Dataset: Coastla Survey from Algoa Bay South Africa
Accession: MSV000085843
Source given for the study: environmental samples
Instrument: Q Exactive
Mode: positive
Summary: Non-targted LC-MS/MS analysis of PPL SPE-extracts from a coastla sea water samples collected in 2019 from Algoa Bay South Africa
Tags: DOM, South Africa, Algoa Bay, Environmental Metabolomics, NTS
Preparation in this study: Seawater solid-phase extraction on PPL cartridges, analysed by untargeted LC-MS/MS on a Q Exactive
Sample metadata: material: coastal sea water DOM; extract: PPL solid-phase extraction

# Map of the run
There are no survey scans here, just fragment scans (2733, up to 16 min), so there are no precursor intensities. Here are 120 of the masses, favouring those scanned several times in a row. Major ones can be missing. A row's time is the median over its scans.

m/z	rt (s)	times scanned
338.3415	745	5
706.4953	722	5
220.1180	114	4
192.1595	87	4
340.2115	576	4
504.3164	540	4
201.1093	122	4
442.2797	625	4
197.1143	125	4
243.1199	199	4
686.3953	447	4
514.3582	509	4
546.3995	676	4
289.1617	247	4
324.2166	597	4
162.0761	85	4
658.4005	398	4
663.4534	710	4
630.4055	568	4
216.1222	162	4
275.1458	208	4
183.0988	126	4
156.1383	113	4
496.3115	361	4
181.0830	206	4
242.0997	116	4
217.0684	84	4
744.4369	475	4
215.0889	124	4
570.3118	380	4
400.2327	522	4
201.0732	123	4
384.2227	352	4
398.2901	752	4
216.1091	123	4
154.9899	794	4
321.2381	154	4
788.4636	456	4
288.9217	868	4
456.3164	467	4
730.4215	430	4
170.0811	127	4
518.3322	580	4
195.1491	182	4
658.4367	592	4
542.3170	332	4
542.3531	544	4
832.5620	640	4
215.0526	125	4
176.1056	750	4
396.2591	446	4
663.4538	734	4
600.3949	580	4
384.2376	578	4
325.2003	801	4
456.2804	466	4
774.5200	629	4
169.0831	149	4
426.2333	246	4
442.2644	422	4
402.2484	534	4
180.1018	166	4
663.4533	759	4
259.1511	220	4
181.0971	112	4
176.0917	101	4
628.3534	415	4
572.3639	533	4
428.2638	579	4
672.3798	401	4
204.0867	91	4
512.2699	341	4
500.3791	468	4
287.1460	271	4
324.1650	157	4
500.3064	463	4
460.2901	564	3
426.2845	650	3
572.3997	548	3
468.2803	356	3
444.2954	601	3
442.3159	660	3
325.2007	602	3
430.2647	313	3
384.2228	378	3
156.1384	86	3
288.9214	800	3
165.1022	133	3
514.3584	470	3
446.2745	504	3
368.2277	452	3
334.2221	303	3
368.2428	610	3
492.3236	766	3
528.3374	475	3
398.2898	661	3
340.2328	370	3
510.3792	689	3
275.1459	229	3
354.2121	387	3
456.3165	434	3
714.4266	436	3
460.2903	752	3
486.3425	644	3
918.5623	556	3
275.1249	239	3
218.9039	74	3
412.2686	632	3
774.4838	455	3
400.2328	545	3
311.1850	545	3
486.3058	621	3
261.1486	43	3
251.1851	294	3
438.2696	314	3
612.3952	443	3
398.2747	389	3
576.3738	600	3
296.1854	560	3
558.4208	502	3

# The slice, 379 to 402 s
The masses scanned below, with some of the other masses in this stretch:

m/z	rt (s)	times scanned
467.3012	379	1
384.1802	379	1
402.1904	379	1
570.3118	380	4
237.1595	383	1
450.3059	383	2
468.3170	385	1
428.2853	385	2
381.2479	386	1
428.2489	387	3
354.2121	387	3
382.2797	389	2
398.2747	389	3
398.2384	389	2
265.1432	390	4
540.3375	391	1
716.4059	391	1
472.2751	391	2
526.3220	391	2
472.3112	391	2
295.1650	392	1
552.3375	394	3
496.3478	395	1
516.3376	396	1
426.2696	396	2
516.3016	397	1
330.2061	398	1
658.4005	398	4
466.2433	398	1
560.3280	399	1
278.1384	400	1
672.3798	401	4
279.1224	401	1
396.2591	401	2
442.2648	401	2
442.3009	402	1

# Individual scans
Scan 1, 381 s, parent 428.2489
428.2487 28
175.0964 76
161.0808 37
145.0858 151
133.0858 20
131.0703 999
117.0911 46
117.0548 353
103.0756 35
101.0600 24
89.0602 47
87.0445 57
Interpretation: Ion C18H38NO10+, likely [M+NH4]+ of C18H34O10; structure open. Class: Carboxylic acids and derivatives.
Assigned peaks: 87.0445 = C4H7O2+; 89.0602 = C4H9O2+; 117.0548 = C5H9O3+; 117.0911 = C6H13O2+; 131.0703 = C6H11O3+; 145.0858 = C7H13O3+; 175.0964 = C8H15O4+; 428.2487 = C18H38NO10+ (precursor)
Candidates for C18H34O10 [M+NH4]+, with the chance of each: CCOC(=O)COCCOCCOCCOCCOCCOCC(=O)OCC, p=0.23; COC(=O)CCOCCOCCOCCOCCOCCOCCC(=O)OC, p=0.08; O=CCOCCOCCOCCOCCOCCOCCOCCOCC=O, p=0.06; CCOC(=O)CCOCCOCCOCCOCCOCCOCC(=O)OC, p=0.03; something else, p=0.60

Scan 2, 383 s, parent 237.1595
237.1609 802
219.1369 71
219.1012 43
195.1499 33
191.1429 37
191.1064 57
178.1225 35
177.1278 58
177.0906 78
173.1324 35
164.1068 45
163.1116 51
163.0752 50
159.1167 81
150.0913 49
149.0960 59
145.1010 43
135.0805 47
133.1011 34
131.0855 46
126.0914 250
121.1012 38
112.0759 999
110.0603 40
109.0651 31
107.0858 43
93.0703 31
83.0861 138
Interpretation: Ion formula probably C13H21N2O2+.
Assigned peaks: 83.0861 = C6H11+; 107.0858 = C8H11+; 112.0759 = C6H10NO+; 126.0914 = C7H12NO+; 131.0855 = C10H11+; 135.0805 = C9H11O+; 145.1010 = C11H13+ (loss of C2H8N2O2); 149.0960 = C10H13O+ (loss of C3H8N2O); 150.0913 = C9H12NO+ (loss of C4H9NO); 159.1167 = C12H15+ (loss of CH6N2O2); 163.0752 = C10H11O2+ (loss of C3H10N2); 163.1116 = C11H15O+ (loss of C2H6N2O); 164.1068 = C10H14NO+ (loss of C3H7NO); 177.0906 = C11H13O2+ (loss of C2H8N2); 177.1278 = C12H17O+ (loss of CH4N2O); 191.1064 = C12H15O2+ (loss of CH6N2); 237.1609 = C13H21N2O2+ (precursor)

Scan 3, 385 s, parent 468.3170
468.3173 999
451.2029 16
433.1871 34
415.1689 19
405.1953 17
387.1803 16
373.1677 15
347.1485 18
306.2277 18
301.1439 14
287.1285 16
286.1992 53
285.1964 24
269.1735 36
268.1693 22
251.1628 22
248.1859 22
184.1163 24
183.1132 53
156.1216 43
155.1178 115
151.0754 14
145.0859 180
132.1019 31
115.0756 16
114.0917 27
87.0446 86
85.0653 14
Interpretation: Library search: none. No formula scored well. Low-mass fragments fit 155.1178 C8H15N2O+, 151.0754 C9H11O2+, 145.0859 C7H13O3+, 132.1019 C6H14NO2+, 115.0756 C6H11O2+, 114.0917 C6H12NO+, 85.0653 C5H9O+.

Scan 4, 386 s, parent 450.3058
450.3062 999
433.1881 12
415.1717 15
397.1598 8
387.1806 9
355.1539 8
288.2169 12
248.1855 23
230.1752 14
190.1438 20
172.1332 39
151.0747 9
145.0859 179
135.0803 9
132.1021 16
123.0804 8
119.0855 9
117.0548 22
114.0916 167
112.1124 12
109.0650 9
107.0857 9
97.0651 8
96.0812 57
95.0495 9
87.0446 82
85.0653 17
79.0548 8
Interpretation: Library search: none. No formula scored well. Low-mass fragments fit 172.1332 C9H18NO2+, 145.0859 C7H13O3+, 135.0803 C9H11O+, 132.1021 C6H14NO2+, 117.0548 C5H9O3+, 114.0916 C6H12NO+, 112.1124 C7H14N+, 96.0812 C6H10N+, 95.0495 C6H7O+.

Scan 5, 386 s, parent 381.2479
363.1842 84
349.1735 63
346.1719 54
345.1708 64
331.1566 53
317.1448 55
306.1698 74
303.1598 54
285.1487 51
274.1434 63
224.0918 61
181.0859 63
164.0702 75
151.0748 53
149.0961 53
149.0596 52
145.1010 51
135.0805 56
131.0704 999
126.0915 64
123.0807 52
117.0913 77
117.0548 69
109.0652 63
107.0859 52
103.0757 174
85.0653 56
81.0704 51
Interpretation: Ion formula probably C18H37O8+.
Assigned peaks: 81.0704 = C6H9+; 85.0653 = C5H9O+; 103.0757 = C5H11O2+; 107.0859 = C8H11+; 109.0652 = C7H9O+; 117.0548 = C5H9O3+; 117.0913 = C6H13O2+; 123.0807 = C8H11O+; 131.0704 = C6H11O3+; 135.0805 = C9H11O+; 145.1010 = C11H13+; 149.0596 = C9H9O2+; 149.0961 = C10H13O+; 151.0748 = C9H11O2+; 181.0859 = C10H13O3+

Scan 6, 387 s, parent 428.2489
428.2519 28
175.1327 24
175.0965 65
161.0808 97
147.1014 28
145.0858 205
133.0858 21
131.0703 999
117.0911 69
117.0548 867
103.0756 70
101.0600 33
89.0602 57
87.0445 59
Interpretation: Ion C18H38NO10+, likely [M+NH4]+ of C18H34O10; structure open. Class: Carboxylic acids and derivatives.
Assigned peaks: 87.0445 = C4H7O2+; 89.0602 = C4H9O2+; 103.0756 = C5H11O2+; 117.0548 = C5H9O3+; 117.0911 = C6H13O2+; 131.0703 = C6H11O3+; 145.0858 = C7H13O3+; 161.0808 = C7H13O4+; 175.0965 = C8H15O4+; 428.2519 = C18H38NO10+ (precursor)
Candidates for C18H34O10 [M+NH4]+, with the chance of each: CCOC(=O)COCCOCCOCCOCCOCCOCC(=O)OCC, p=0.23; COC(=O)CCOCCOCCOCCOCCOCCOCCC(=O)OC, p=0.08; O=CCOCCOCCOCCOCCOCCOCCOCCOCC=O, p=0.06; CCOC(=O)CCOCCOCCOCCOCCOCCOCC(=O)OC, p=0.03; something else, p=0.60

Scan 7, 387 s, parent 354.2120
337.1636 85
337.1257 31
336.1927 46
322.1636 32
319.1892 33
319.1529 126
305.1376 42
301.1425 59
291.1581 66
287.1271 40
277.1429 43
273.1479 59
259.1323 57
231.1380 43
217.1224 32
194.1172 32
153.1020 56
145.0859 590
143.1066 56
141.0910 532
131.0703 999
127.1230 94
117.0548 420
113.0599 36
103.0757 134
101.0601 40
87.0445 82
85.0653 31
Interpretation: Ion formula probably C15H32NO8+.
Assigned peaks: 87.0445 = C4H7O2+; 103.0757 = C5H11O2+; 117.0548 = C5H9O3+; 131.0703 = C6H11O3+; 141.0910 = C8H13O2+; 143.1066 = C8H15O2+; 145.0859 = C7H13O3+

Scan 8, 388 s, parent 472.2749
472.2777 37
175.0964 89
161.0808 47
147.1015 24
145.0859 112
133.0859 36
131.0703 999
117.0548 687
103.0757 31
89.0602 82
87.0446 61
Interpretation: Ion C20H42NO11+, likely [M+NH4]+ of C20H38O11; structure open. Class: Carboxylic acids and derivatives.
Assigned peaks: 87.0446 = C4H7O2+; 89.0602 = C4H9O2+; 117.0548 = C5H9O3+; 131.0703 = C6H11O3+; 145.0859 = C7H13O3+; 161.0808 = C7H13O4+; 175.0964 = C8H15O4+; 472.2777 = C20H42NO11+ (precursor)
Candidates for C20H38O11 [M+NH4]+, with the chance of each: CCOC(=O)CCOCCOCCOCCOCCOCCOCCOCC(=O)OC, p=0.17; COC(=O)CCOCCOCCOCCOCCOCCOCCOCCC(=O)OC, p=0.16; CCOC(=O)COCCOCCOCCOCCOCCOCCOCC(=O)OCC, p=0.09; something else, p=0.58

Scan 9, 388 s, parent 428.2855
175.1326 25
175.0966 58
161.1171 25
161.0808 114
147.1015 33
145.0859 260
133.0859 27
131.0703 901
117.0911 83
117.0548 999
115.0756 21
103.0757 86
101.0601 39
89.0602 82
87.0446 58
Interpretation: Ion C19H42NO9+, likely [M+NH4]+ of C19H38O9; structure open.
Assigned peaks: 87.0446 = C4H7O2+; 89.0602 = C4H9O2+; 103.0757 = C5H11O2+; 117.0548 = C5H9O3+; 117.0911 = C6H13O2+; 131.0703 = C6H11O3+; 145.0859 = C7H13O3+; 161.0808 = C7H13O4+; 175.0966 = C8H15O4+
Candidates for C19H38O9 [M+NH4]+, with the chance of each: COC(=O)CCOCCOCCOCCOCCOCCOCCOC(C)C, p=0.18; CCOCCOCCOCCOCCOCCOCCOCCC(=O)OCC, p=0.14; something else, p=0.68

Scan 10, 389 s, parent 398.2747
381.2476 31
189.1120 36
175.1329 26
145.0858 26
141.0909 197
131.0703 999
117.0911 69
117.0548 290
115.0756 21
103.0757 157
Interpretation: Ion C18H40NO8+, likely [M+NH4]+ of C18H36O8; structure open.
Assigned peaks: 103.0757 = C5H11O2+; 117.0548 = C5H9O3+; 117.0911 = C6H13O2+; 131.0703 = C6H11O3+; 141.0909 = C8H13O2+

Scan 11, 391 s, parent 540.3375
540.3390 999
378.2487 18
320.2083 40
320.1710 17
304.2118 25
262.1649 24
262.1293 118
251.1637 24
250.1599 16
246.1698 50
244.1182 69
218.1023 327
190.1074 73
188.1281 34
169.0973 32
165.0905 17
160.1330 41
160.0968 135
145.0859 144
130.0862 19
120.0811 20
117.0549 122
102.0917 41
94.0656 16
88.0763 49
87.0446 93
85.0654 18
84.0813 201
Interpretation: Ion formula probably C25H50NO11+. Another ion of the same compound would help confirm this.
Assigned peaks: 84.0813 = C5H10N+; 85.0654 = C5H9O+; 87.0446 = C4H7O2+; 88.0763 = C4H10NO+; 94.0656 = C6H8N+; 102.0917 = C5H12NO+; 117.0549 = C5H9O3+; 120.0811 = C8H10N+; 130.0862 = C6H12NO2+; 145.0859 = C7H13O3+; 160.0968 = C7H14NO3+; 160.1330 = C8H18NO2+; 165.0905 = C10H13O2+; 188.1281 = C9H18NO3+; 190.1074 = C8H16NO4+; 218.1023 = C9H16NO5+; 244.1182 = C11H18NO5+; 246.1698 = C12H24NO4+; 250.1599 = C18H20N+; 251.1637 = C15H23O3+; 262.1293 = C11H20NO6+; 262.1649 = C12H24NO5+; 304.2118 = C15H30NO5+; 320.1710 = C14H26NO7+; 378.2487 = C18H36NO7+; 540.3390 = C25H50NO11+ (precursor)

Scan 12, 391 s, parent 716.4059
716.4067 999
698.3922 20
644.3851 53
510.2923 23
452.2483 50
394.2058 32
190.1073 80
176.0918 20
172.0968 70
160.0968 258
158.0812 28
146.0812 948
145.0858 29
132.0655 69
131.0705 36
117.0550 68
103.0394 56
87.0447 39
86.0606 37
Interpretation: Precursor ion composition C32H62NO16+; no structure assigned.
Assigned peaks: 87.0447 = C4H7O2+; 103.0394 = C4H7O3+; 117.0550 = C5H9O3+; 132.0655 = C5H10NO3+; 146.0812 = C6H12NO3+; 160.0968 = C7H14NO3+; 172.0968 = C8H14NO3+; 190.1073 = C8H16NO4+; 452.2483 = C20H38NO10+; 644.3851 = C29H58NO14+ (loss of C3H4O2); 716.4067 = C32H62NO16+ (precursor)

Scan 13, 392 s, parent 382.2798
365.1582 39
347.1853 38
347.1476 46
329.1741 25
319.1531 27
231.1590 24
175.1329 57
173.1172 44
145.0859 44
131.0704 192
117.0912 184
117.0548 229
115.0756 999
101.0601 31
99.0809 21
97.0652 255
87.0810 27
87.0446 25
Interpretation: Ion C18H40NO7+, likely [M+NH4]+ of C18H36O7; structure open.
Assigned peaks: 97.0652 = C6H9O+; 115.0756 = C6H11O2+; 117.0548 = C5H9O3+; 117.0912 = C6H13O2+; 131.0704 = C6H11O3+; 145.0859 = C7H13O3+; 173.1172 = C9H17O3+; 175.1329 = C9H19O3+

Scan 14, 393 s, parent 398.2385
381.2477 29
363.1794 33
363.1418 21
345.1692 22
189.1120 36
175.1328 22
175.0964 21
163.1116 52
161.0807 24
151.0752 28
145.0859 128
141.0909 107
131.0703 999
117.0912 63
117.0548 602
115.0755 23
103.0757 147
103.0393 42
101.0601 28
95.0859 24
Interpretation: Ion C17H36NO9+, likely [M+NH4]+ of C17H32O9; structure open.
Assigned peaks: 103.0393 = C4H7O3+; 103.0757 = C5H11O2+; 117.0548 = C5H9O3+; 117.0912 = C6H13O2+; 131.0703 = C6H11O3+; 141.0909 = C8H13O2+; 145.0859 = C7H13O3+; 163.1116 = C11H15O+

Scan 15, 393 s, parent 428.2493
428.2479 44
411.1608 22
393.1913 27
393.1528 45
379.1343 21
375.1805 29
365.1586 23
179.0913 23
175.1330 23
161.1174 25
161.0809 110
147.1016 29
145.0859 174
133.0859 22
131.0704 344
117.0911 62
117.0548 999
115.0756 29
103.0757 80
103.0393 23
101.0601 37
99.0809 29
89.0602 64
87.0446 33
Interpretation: Ion C18H38NO10+, likely [M+NH4]+ of C18H34O10; structure open.
Assigned peaks: 89.0602 = C4H9O2+; 103.0757 = C5H11O2+; 117.0548 = C5H9O3+; 117.0911 = C6H13O2+; 131.0704 = C6H11O3+; 145.0859 = C7H13O3+; 161.0809 = C7H13O4+; 428.2479 = C18H38NO10+ (precursor)
Candidates for C18H34O10 [M+NH4]+, with the chance of each: CCOC(=O)COCCOCCOCCOCCOCCOCC(=O)OCC, p=0.23; COC(=O)CCOCCOCCOCCOCCOCCOCCC(=O)OC, p=0.08; O=CCOCCOCCOCCOCCOCCOCCOCCOCC=O, p=0.06; CCOC(=O)CCOCCOCCOCCOCCOCCOCC(=O)OC, p=0.03; something else, p=0.60

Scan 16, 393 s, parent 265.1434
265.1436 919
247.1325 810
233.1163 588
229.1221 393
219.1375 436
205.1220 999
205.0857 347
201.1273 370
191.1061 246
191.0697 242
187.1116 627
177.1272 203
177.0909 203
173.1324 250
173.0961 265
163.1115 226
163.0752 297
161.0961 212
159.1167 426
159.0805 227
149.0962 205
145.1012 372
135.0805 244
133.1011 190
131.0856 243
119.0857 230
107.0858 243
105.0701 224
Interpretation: Composition C15H21O4+; not identified further.
Assigned peaks: 105.0701 = C8H9+; 107.0858 = C8H11+; 119.0857 = C9H11+; 131.0856 = C10H11+; 133.1011 = C10H13+; 135.0805 = C9H11O+; 145.1012 = C11H13+; 149.0962 = C10H13O+; 159.0805 = C11H11O+; 159.1167 = C12H15+; 161.0961 = C11H13O+; 163.0752 = C10H11O2+; 163.1115 = C11H15O+; 173.0961 = C12H13O+ (loss of C3H8O3); 173.1324 = C13H17+ (loss of C2H4O4); 177.0909 = C11H13O2+ (loss of C4H8O2); 177.1272 = C12H17O+ (loss of C3H4O3); 187.1116 = C13H15O+ (loss of C2H6O3); 191.0697 = C11H11O3+ (loss of C4H10O); 191.1061 = C12H15O2+ (loss of C3H6O2); 201.1273 = C14H17O+ (loss of CH2O2 + H2O); 205.0857 = C12H13O3+ (loss of C3H8O); 205.1220 = C13H17O2+ (loss of C2H4O2); 219.1375 = C14H19O2+ (loss of CH2O2); 229.1221 = C15H17O2+ (loss of 2 H2O); 233.1163 = C14H17O3+ (loss of CH4O); 247.1325 = C15H19O3+ (loss of H2O); 265.1436 = C15H21O4+ (precursor)

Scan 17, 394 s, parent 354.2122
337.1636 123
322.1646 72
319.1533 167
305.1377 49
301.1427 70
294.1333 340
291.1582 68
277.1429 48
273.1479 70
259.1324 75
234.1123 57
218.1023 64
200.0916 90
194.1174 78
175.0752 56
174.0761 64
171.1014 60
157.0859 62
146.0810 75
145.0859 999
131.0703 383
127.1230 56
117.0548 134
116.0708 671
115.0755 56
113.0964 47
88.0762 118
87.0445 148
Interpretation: Ion formula probably C15H32NO8+. A better scan would help confirm this.
Assigned peaks: 87.0445 = C4H7O2+; 113.0964 = C7H13O+; 115.0755 = C6H11O2+; 117.0548 = C5H9O3+; 131.0703 = C6H11O3+; 145.0859 = C7H13O3+; 157.0859 = C8H13O3+; 171.1014 = C9H15O3+; 174.0761 = C7H12NO4+; 175.0752 = C11H11O2+; 194.1174 = C11H16NO2+

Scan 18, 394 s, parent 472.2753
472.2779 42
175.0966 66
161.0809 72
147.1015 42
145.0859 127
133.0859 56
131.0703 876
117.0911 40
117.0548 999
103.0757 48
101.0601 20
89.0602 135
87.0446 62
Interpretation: Ion C20H42NO11+, likely [M+NH4]+ of C20H38O11; structure open. Class: Carboxylic acids and derivatives.
Assigned peaks: 87.0446 = C4H7O2+; 89.0602 = C4H9O2+; 103.0757 = C5H11O2+; 117.0548 = C5H9O3+; 117.0911 = C6H13O2+; 131.0703 = C6H11O3+; 133.0859 = C6H13O3+; 145.0859 = C7H13O3+; 147.1015 = C7H15O3+; 161.0809 = C7H13O4+; 175.0966 = C8H15O4+; 472.2779 = C20H42NO11+ (precursor)
Candidates for C20H38O11 [M+NH4]+, with the chance of each: CCOC(=O)CCOCCOCCOCCOCCOCCOCCOCC(=O)OC, p=0.17; COC(=O)CCOCCOCCOCCOCCOCCOCCOCCC(=O)OC, p=0.16; CCOC(=O)COCCOCCOCCOCCOCCOCCOCC(=O)OCC, p=0.09; something else, p=0.58

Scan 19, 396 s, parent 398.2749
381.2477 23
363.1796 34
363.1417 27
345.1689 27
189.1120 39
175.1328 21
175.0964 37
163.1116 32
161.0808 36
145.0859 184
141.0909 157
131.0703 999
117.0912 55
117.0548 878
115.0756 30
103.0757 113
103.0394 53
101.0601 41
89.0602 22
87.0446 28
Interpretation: Ion C18H40NO8+, likely [M+NH4]+ of C18H36O8; structure open.
Assigned peaks: 101.0601 = C5H9O2+; 103.0394 = C4H7O3+; 103.0757 = C5H11O2+; 117.0548 = C5H9O3+; 117.0912 = C6H13O2+; 131.0703 = C6H11O3+; 141.0909 = C8H13O2+; 145.0859 = C7H13O3+

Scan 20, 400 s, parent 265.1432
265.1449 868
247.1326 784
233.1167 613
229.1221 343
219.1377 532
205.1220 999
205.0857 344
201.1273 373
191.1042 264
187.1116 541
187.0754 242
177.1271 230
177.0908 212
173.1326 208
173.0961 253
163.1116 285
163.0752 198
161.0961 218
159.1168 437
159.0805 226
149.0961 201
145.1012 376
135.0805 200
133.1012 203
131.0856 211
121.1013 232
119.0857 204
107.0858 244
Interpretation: Composition C15H21O4+; not identified further.
Assigned peaks: 107.0858 = C8H11+; 119.0857 = C9H11+; 121.1013 = C9H13+; 131.0856 = C10H11+; 133.1012 = C10H13+; 135.0805 = C9H11O+; 145.1012 = C11H13+; 149.0961 = C10H13O+; 159.0805 = C11H11O+; 159.1168 = C12H15+; 161.0961 = C11H13O+; 163.0752 = C10H11O2+; 163.1116 = C11H15O+; 173.0961 = C12H13O+ (loss of C3H8O3); 173.1326 = C13H17+ (loss of C2H4O4); 177.0908 = C11H13O2+ (loss of C4H8O2); 177.1271 = C12H17O+ (loss of C3H4O3); 187.0754 = C12H11O2+; 187.1116 = C13H15O+ (loss of C2H6O3); 201.1273 = C14H17O+ (loss of CH2O2 + H2O); 205.0857 = C12H13O3+ (loss of C3H8O); 205.1220 = C13H17O2+ (loss of C2H4O2); 219.1377 = C14H19O2+ (loss of CH2O2); 229.1221 = C15H17O2+ (loss of 2 H2O); 233.1167 = C14H17O3+ (loss of CH4O); 247.1326 = C15H19O3+ (loss of H2O); 265.1449 = C15H21O4+ (precursor)

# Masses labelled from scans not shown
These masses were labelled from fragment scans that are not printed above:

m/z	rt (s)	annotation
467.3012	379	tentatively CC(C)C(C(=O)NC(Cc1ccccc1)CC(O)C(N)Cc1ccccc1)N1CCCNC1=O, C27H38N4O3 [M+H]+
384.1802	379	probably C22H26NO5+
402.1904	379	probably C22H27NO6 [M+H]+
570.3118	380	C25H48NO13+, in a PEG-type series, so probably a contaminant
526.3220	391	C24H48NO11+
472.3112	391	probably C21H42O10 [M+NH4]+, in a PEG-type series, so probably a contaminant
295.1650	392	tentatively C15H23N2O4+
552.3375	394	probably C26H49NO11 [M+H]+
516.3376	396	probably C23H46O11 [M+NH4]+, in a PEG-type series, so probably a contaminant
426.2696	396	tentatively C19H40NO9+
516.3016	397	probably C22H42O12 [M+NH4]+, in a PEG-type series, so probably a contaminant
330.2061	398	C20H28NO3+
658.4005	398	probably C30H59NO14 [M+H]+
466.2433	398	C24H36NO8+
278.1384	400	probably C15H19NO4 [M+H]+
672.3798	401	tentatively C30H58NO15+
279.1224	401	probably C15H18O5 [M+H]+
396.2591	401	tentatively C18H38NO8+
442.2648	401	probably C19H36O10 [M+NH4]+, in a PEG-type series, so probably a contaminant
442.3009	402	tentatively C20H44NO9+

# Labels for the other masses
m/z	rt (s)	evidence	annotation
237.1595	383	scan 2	tentatively C13H21N2O2+
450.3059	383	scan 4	unlabelled
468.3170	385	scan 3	unlabelled
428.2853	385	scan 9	probably C19H38O9 [M+NH4]+, in a PEG-type series, so probably a contaminant
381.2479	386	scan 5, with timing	probably [M+H]+ of the molecule that gives 398.2747 (C18H36O8)
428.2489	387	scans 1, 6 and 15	probably C18H34O10 [M+NH4]+, in a PEG-type series, so probably a contaminant
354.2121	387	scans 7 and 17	tentatively C15H32NO8+
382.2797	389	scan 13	probably C18H36O7 [M+NH4]+
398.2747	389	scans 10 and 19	probably C18H36O8 [M+NH4]+
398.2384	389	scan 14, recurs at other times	probably C17H32O9 [M+NH4]+ (perhaps background, or a peak's tail)
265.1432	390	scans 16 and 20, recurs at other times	C15H21O4+ (perhaps background, or a peak's tail)
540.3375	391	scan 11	tentatively C25H50NO11+
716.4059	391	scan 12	C32H62NO16+
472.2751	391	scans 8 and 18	probably C20H38O11 [M+NH4]+, in a PEG-type series, so probably a contaminant
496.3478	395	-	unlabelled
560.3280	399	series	likely a PEG-type polymer or detergent, in a series 44.026 Da apart in neutral mass

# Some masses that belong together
- At 389 s, 2 masses probably come from one molecule, C18H36O8: 398.2747 [M+NH4]+ and 381.2479 [M+H]+.